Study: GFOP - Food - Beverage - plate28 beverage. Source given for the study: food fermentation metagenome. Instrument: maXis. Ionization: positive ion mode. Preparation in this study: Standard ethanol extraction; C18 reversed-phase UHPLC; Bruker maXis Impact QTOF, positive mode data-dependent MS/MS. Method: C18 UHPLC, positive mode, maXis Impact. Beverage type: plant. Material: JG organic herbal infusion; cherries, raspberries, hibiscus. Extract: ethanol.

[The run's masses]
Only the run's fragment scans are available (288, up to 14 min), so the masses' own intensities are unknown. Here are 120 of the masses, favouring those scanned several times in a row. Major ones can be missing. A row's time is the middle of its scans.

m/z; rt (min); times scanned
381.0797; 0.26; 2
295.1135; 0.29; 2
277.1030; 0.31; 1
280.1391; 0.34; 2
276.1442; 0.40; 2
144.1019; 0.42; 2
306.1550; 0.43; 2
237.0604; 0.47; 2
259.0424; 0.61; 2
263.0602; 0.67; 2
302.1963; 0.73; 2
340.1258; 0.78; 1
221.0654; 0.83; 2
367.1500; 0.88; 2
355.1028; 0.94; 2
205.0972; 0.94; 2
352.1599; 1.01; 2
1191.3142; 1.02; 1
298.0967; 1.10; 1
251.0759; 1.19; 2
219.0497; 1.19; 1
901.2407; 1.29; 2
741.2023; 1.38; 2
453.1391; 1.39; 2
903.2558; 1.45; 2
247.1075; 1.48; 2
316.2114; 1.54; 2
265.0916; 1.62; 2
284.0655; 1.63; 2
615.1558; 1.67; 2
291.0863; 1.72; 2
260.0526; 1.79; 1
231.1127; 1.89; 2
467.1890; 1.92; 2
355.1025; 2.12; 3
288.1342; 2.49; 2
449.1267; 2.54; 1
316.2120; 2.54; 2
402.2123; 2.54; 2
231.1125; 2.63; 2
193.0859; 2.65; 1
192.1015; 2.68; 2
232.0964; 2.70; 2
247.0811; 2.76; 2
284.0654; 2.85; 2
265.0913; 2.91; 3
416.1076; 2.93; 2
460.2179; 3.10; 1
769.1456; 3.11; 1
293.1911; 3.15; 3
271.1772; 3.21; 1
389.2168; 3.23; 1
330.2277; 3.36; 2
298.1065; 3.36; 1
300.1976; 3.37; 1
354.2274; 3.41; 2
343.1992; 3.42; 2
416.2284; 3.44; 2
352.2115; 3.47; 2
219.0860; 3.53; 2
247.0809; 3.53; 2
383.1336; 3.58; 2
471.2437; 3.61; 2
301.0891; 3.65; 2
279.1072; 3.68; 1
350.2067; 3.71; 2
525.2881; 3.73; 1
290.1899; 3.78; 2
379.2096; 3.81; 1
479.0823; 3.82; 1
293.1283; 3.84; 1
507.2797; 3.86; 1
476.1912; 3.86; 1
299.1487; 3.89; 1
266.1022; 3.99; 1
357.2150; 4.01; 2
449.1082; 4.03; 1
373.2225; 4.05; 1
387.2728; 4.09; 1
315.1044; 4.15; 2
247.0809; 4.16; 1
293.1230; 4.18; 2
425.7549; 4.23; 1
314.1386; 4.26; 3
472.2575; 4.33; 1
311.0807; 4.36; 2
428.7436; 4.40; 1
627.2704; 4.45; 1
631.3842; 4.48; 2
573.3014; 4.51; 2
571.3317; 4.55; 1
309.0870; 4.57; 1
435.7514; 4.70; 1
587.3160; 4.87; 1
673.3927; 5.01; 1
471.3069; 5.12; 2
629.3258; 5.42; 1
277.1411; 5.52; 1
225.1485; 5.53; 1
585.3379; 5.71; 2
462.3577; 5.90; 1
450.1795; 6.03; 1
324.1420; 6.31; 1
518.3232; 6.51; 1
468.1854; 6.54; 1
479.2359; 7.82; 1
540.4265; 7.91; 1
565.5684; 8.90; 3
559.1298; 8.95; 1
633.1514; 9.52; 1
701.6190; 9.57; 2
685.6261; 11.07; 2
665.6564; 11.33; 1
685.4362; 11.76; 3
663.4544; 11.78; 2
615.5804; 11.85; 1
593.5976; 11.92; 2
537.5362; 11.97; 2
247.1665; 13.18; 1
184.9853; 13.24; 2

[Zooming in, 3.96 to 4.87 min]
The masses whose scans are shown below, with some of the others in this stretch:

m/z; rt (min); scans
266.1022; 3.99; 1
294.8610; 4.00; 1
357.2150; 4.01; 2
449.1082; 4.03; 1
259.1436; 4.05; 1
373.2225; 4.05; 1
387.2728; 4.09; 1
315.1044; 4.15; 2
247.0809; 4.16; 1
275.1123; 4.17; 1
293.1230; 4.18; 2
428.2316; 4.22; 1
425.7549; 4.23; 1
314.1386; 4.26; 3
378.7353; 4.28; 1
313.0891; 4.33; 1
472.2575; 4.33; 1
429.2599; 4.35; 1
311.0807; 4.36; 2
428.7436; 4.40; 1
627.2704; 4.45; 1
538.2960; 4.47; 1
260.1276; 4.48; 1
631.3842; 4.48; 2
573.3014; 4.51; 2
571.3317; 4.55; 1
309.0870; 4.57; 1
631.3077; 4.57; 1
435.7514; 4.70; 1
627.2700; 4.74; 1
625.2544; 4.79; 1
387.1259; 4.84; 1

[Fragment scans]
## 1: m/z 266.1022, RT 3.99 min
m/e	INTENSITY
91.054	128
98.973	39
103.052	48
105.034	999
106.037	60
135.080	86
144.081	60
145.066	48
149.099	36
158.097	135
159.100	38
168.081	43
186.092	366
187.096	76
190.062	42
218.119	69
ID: Ion formula probably C13H16NO5+.
Peak assignments:
91.054: C7H7+
105.034: C7H5O+
135.080: C9H11O+
144.081: C10H10N+
158.097: C11H12N+
168.081: C12H10N+
186.092: C12H12NO+

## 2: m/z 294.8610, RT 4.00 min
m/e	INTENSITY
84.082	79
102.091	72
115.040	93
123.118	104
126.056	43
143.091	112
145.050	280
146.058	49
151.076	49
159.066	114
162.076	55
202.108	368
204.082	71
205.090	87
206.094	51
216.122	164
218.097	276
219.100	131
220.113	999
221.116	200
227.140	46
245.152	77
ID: Formula: undetermined. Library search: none.

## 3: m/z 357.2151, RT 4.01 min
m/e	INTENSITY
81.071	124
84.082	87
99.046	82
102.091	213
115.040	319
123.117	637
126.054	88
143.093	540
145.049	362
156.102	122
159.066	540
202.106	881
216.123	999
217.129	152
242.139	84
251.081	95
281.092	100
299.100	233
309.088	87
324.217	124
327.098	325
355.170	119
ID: Probably not a sample metabolite as such: magnesium adduct ion, MgC17H34N2O2Cl+.

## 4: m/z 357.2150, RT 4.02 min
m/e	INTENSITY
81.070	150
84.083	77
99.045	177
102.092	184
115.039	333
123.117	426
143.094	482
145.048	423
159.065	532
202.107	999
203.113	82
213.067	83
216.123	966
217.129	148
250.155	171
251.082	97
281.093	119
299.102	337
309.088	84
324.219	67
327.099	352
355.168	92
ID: Probably not a sample metabolite as such: magnesium adduct ion, MgC17H34N2O2Cl+.

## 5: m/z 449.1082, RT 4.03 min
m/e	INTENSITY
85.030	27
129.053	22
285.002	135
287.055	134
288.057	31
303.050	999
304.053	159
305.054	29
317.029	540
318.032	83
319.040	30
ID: Composition C21H21O11+; not identified further. Class: Flavonoids.
Peak assignments:
287.055: C15H11O6+
303.050: C15H11O7+
317.029: C15H9O8+

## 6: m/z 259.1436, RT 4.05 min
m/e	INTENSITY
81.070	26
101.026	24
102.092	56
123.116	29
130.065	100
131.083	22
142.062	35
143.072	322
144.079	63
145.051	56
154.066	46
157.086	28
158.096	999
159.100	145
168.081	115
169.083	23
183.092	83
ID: Ion C15H19N2O2+, likely [M+H]+ of C15H18N2O2; structure open.
Peak assignments:
102.092: C5H12NO+
130.065: C9H8N+
143.072: C10H9N+•
154.066: C11H8N+
158.096: C11H12N+
168.081: C12H10N+
183.092: C12H11N2+
Ranked candidates for C15H18N2O2 [M+H]+:
CCOC(=O)C1Cc2c([nH]c3ccccc23)C(C)N1 0.41
CCOC(=O)C1NCc2[nH]c3ccccc3c2C1C 0.10
CCOC(=O)C1Cc2c[nH]c3cccc(c23)C(C)N1 (in silico) 0.03
something else 0.46

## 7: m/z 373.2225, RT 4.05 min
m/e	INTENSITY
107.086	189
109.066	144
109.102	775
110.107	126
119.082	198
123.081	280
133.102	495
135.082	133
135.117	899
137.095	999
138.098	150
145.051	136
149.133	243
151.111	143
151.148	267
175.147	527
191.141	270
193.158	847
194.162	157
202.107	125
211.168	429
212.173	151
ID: [M+H]+ of C19H32O7; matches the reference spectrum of CC1=C(CCC(C)OC2OC(CO)C(O)C(O)C2O)C(C)(C)CC(=O)C1. Ambiguous: 2-Cyclohexen-1-one, 3-[3-(beta-D-glucopyranosyloxy)butyl]-2,4,4-trimethyl- (CC(CC=C1C(C)C(=O)CCC1(C)C)OC1OC(CO)C(O)C(O)C1O) fits too.
Peak assignments:
107.086: C8H11+
109.102: C8H13+
123.081: C8H11O+
135.117: C10H15+
137.095: C9H13O+
151.148: C11H19+
175.147: C13H19+
193.158: C13H21O+

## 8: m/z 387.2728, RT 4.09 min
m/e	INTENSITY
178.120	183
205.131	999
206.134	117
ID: Composition C20H36N4NaO2+; not identified further.
Peak assignments:
178.120: C9H17NNaO+
205.131: C10H18N2NaO+

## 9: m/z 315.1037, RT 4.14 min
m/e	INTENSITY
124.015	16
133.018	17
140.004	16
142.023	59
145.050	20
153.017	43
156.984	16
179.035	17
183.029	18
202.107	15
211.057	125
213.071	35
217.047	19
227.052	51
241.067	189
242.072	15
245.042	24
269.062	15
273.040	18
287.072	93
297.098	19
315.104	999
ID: Ion formula probably C12H20NaO8+. Another ion of the same compound would help confirm this.
Peak assignments:
145.050: C6H9O4+
153.017: C5H6NaO4+
211.057: C8H12NaO5+
227.052: C8H12NaO6+
241.067: C9H14NaO6+
269.062: C10H14NaO7+
315.104: C12H20NaO8+ (precursor)

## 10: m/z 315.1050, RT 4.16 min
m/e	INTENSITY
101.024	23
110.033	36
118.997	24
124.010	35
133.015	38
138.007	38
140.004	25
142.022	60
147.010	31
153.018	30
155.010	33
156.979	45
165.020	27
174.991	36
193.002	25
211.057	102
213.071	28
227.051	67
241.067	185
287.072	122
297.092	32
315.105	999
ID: Composition C12H20NaO8+; not identified further. Another ion of the same compound would help confirm this.

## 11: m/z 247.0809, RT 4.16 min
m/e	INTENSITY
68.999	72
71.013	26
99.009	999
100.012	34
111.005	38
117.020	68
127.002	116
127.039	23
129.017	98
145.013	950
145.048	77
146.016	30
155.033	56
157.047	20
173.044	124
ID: Small ions: 145.013 C5H5O5+, 127.002 C5H3O4+. Formula: undetermined. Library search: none.

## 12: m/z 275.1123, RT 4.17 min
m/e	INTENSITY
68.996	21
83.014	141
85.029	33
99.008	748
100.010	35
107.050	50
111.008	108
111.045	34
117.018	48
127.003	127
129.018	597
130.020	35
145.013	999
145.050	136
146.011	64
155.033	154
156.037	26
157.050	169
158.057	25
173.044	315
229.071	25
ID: Ion C12H19O7+, likely [M+H]+ of C12H18O7; structure open.
Peak assignments:
99.008: C4H3O3+
107.050: C7H7O+
111.008: C5H3O3+
117.018: C4H5O4+
127.003: C5H3O4+
129.018: C5H5O4+
145.013: C5H5O5+
145.050: C6H9O4+
155.033: C7H7O4+
157.050: C7H9O4+
173.044: C7H9O5+
Ranked candidates for C12H18O7 [M+H]+:
triethyl 1-oxopropane-1,2,3-tricarboxylate, CCOC(=O)CC(C(=O)OCC)C(=O)C(=O)OCC 0.28
CCOC(=O)C=C(C(=O)OCC)C(O)C(=O)OCC (in silico) 0.04
something else 0.68

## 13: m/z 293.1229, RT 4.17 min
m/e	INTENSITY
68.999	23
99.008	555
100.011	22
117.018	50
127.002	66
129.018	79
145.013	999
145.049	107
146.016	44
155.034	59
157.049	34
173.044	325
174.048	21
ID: Ion C12H21O8+, likely [M+H]+ of C12H20O8; structure open.
Peak assignments:
99.008: C4H3O3+
117.018: C4H5O4+
127.002: C5H3O4+
129.018: C5H5O4+
145.013: C5H5O5+
145.049: C6H9O4+
155.034: C7H7O4+
173.044: C7H9O5+
Ranked candidates for C12H20O8 [M+H]+:
triethyl (1S,2R)-1,2-dihydroxypropane-1,2,3-tricarboxylate, CCOC(=O)CC(O)(C(=O)OCC)C(O)C(=O)OCC (in silico) 0.04
C=C(OOCC)C(O)(C(=O)OCC)C(O)C(=O)OCC 0.04
triethyl 2-hydroperoxypropane-1,2,3-tricarboxylate, CCOC(=O)CC(CC(=O)OCC)(OO)C(=O)OCC 0.03
something else 0.89

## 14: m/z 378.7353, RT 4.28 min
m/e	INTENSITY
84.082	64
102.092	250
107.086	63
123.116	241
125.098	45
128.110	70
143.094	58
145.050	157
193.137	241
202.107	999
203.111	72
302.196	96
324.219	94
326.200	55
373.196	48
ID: Small ions: 145.050 C6H9O4+, 107.086 C8H11+. Formula: undetermined. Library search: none.

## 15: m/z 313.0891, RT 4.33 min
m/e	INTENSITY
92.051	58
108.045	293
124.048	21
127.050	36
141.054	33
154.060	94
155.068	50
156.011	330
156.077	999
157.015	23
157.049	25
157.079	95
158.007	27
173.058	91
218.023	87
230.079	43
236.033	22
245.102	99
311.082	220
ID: Small ions: 156.077 C6H10N3O2+, 108.045 C6H6NO+. Formula: undetermined. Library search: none.

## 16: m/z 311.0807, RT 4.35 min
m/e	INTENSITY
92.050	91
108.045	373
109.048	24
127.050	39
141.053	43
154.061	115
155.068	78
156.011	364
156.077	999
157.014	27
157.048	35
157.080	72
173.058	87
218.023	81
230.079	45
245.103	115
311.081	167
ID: Likely Sulfadimethoxine, COc1cc(NS(=O)(=O)c2ccc(N)cc2)nc(OC)n1 (C12H14N4O4S, [M+H]+). Class: Benzene and substituted derivatives.
Peak assignments:
108.045: C6H6NO+
154.061: C6H8N3O2+ (*Nc1cc(OC)nc(OC)n1)
156.011: C6H6NO2S+ (*S(=O)(=O)c1ccc(N)cc1)
156.077: C6H10N3O2+ (*Nc1cc(OC)nc(OC)n1)
218.023: C6H8N3O4S+ (*S(=O)(=O)Nc1cc(OC)nc(OC)n1)
245.103: C12H13N4O2+
311.081: C12H15N4O4S+ (precursor)
Ranked candidates for C12H14N4O4S [M+H]+:
Sulfadimethoxine, COc1cc(NS(=O)(=O)c2ccc(N)cc2)nc(OC)n1 0.79
sulphamoprine, COc1cc(OC)nc(NS(=O)(=O)c2ccc(N)cc2)n1 0.09
Sulfadoxine, COc1ncnc(NS(=O)(=O)c2ccc(N)cc2)c1OC 0.05
something else 0.07

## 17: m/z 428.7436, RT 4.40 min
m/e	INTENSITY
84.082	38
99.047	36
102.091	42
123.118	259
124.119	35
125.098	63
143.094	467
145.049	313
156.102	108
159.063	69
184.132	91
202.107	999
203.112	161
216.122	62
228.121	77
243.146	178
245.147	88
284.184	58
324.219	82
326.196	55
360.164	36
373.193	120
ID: Small ions: 156.102 C8H14NO2+, 145.049 C6H9O4+. Formula: undetermined. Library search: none.

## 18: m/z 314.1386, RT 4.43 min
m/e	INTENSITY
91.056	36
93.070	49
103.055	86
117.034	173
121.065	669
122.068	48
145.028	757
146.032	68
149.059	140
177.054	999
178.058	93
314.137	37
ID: Putatively feruloyltyramine (C18H19NO4, [M+H]+): COc1cc(C=CC(O)=NCCc2ccc(O)cc2)ccc1O.
Peak assignments:
93.070: C7H9+
103.055: C8H7+
117.034: C8H5O+
121.065: C8H9O+ (*CCc1ccc(O)cc1)
145.028: C9H5O2+
149.059: C9H9O2+ (*C=Cc1ccc(O)c(OC)c1)
177.054: C10H9O3+
314.137: C18H20NO4+ (precursor)

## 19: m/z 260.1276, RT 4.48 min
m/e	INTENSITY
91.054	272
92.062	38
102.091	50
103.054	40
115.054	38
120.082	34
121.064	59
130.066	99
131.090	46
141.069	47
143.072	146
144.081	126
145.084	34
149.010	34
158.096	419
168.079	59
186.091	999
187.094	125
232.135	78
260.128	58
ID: Ion formula probably C15H18NO3+.
Peak assignments:
91.054: C7H7+
102.091: C5H12NO+
121.064: C8H9O+
141.069: C11H9+
143.072: C10H9N+•
144.081: C10H10N+
158.096: C11H12N+
186.091: C12H12NO+
260.128: C15H18NO3+ (precursor)

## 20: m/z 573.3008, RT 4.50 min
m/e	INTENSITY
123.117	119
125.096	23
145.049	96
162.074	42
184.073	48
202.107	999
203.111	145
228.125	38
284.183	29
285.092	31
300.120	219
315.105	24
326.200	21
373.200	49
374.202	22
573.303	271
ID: Small ions: 145.049 C6H9O4+, 123.117 C9H15+. Formula: undetermined. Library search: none.

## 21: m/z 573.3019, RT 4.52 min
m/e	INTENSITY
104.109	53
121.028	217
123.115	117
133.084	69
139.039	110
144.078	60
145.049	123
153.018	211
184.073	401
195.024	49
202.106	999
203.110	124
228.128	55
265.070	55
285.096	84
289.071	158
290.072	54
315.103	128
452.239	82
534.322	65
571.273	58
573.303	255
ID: Small ions: 145.049 C6H9O4+, 139.039 C7H7O3+, 121.028 C7H5O2+. Formula: undetermined. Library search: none.

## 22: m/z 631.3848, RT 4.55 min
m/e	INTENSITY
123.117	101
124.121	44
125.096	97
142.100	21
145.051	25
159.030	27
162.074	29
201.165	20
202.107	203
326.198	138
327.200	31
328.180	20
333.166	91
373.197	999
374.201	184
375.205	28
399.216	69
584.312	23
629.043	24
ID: Small ions: 125.096 C8H13O+, 123.117 C9H15+. Formula: undetermined. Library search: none.

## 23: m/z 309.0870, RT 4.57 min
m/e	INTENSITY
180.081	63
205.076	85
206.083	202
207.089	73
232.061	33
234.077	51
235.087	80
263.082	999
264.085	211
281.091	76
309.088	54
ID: Likely Flazin, O=C(O)c1cc2c([nH]c3ccccc32)c(-c2ccc(CO)o2)n1 (C17H12N2O4, [M+H]+). Class: Harmala alkaloids.
Peak assignments:
180.081: C13H10N+
205.076: C14H9N2+
206.083: C14H10N2+•
235.087: C15H11N2O+
263.082: C16H11N2O2+
309.088: C17H13N2O4+ (precursor)
Ranked candidates for C17H12N2O4 [M+H]+:
Flazin, O=C(O)c1cc2c([nH]c3ccccc32)c(-c2ccc(CO)o2)n1 0.81
something else 0.19

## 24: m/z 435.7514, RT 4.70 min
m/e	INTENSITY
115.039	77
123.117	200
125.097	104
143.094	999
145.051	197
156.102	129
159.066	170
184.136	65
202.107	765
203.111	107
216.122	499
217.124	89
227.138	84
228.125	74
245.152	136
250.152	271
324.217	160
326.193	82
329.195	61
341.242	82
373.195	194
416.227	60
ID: Small ions: 159.066 C8H7N4+, 156.102 C8H14NO2+, 145.051 C7H5N4+, 123.117 C9H15+, 115.039 C5H7O3+. Formula: undetermined. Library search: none.

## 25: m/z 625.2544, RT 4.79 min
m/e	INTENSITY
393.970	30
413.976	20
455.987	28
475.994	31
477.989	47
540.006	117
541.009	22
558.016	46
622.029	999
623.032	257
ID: Ion formula probably C36H37N2O8+. Some main peaks are unassigned, so the spectrum may be mixed.

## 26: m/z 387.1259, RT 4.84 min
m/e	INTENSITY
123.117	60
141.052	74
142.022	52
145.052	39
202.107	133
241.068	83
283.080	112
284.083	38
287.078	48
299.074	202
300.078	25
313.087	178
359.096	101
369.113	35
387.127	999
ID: Losses from the precursor: C2H4 to 359.096, C6H10O4 to 241.068. Small ions: 123.117 C9H15+. Formula: undetermined. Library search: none.

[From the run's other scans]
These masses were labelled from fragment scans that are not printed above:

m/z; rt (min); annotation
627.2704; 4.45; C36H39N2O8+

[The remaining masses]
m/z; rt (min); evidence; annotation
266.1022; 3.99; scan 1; tentatively C13H16NO5+
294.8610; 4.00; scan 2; unknown
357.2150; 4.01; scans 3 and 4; probably a magnesium adduct ion
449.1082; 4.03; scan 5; C21H21O11+
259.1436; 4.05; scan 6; probably C15H18N2O2 [M+H]+
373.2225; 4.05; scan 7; putatively CC1=C(CCC(C)OC2OC(CO)C(O)C(O)C2O)C(C)(C)CC(=O)C1 or an isomer, C19H32O7 [M+H]+
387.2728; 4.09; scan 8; C20H36N4NaO2+
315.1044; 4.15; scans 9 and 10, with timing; probably [M+Na]+ of the molecule that gives 293.1230 (C12H20O8)
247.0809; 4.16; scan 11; unknown
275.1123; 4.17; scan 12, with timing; probably [M+H-H2O]+ of the molecule that gives 293.1230 (C12H20O8)
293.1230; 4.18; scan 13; probably C12H20O8 [M+H]+
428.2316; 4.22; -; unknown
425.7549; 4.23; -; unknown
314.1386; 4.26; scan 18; putatively feruloyltyramine, C18H19NO4 [M+H]+
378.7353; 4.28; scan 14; unknown
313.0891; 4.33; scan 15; unknown
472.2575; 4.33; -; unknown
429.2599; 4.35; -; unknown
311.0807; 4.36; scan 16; likely Sulfadimethoxine, C12H14N4O4S [M+H]+, often an added standard
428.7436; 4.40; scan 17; unknown
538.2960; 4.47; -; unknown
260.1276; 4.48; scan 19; tentatively C15H18NO3+
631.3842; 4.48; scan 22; unknown
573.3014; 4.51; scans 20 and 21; unknown
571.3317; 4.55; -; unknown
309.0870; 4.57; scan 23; likely Flazin, C17H12N2O4 [M+H]+
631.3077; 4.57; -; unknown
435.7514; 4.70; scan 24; unknown
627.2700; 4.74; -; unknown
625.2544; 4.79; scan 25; tentatively C36H37N2O8+ (the spectrum may be mixed)
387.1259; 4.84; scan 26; unknown

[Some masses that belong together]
- At 4.18 min, 3 masses probably come from one molecule, C12H20O8: 293.1230 [M+H]+, 315.1044 [M+Na]+ and 275.1123 [M+H-H2O]+.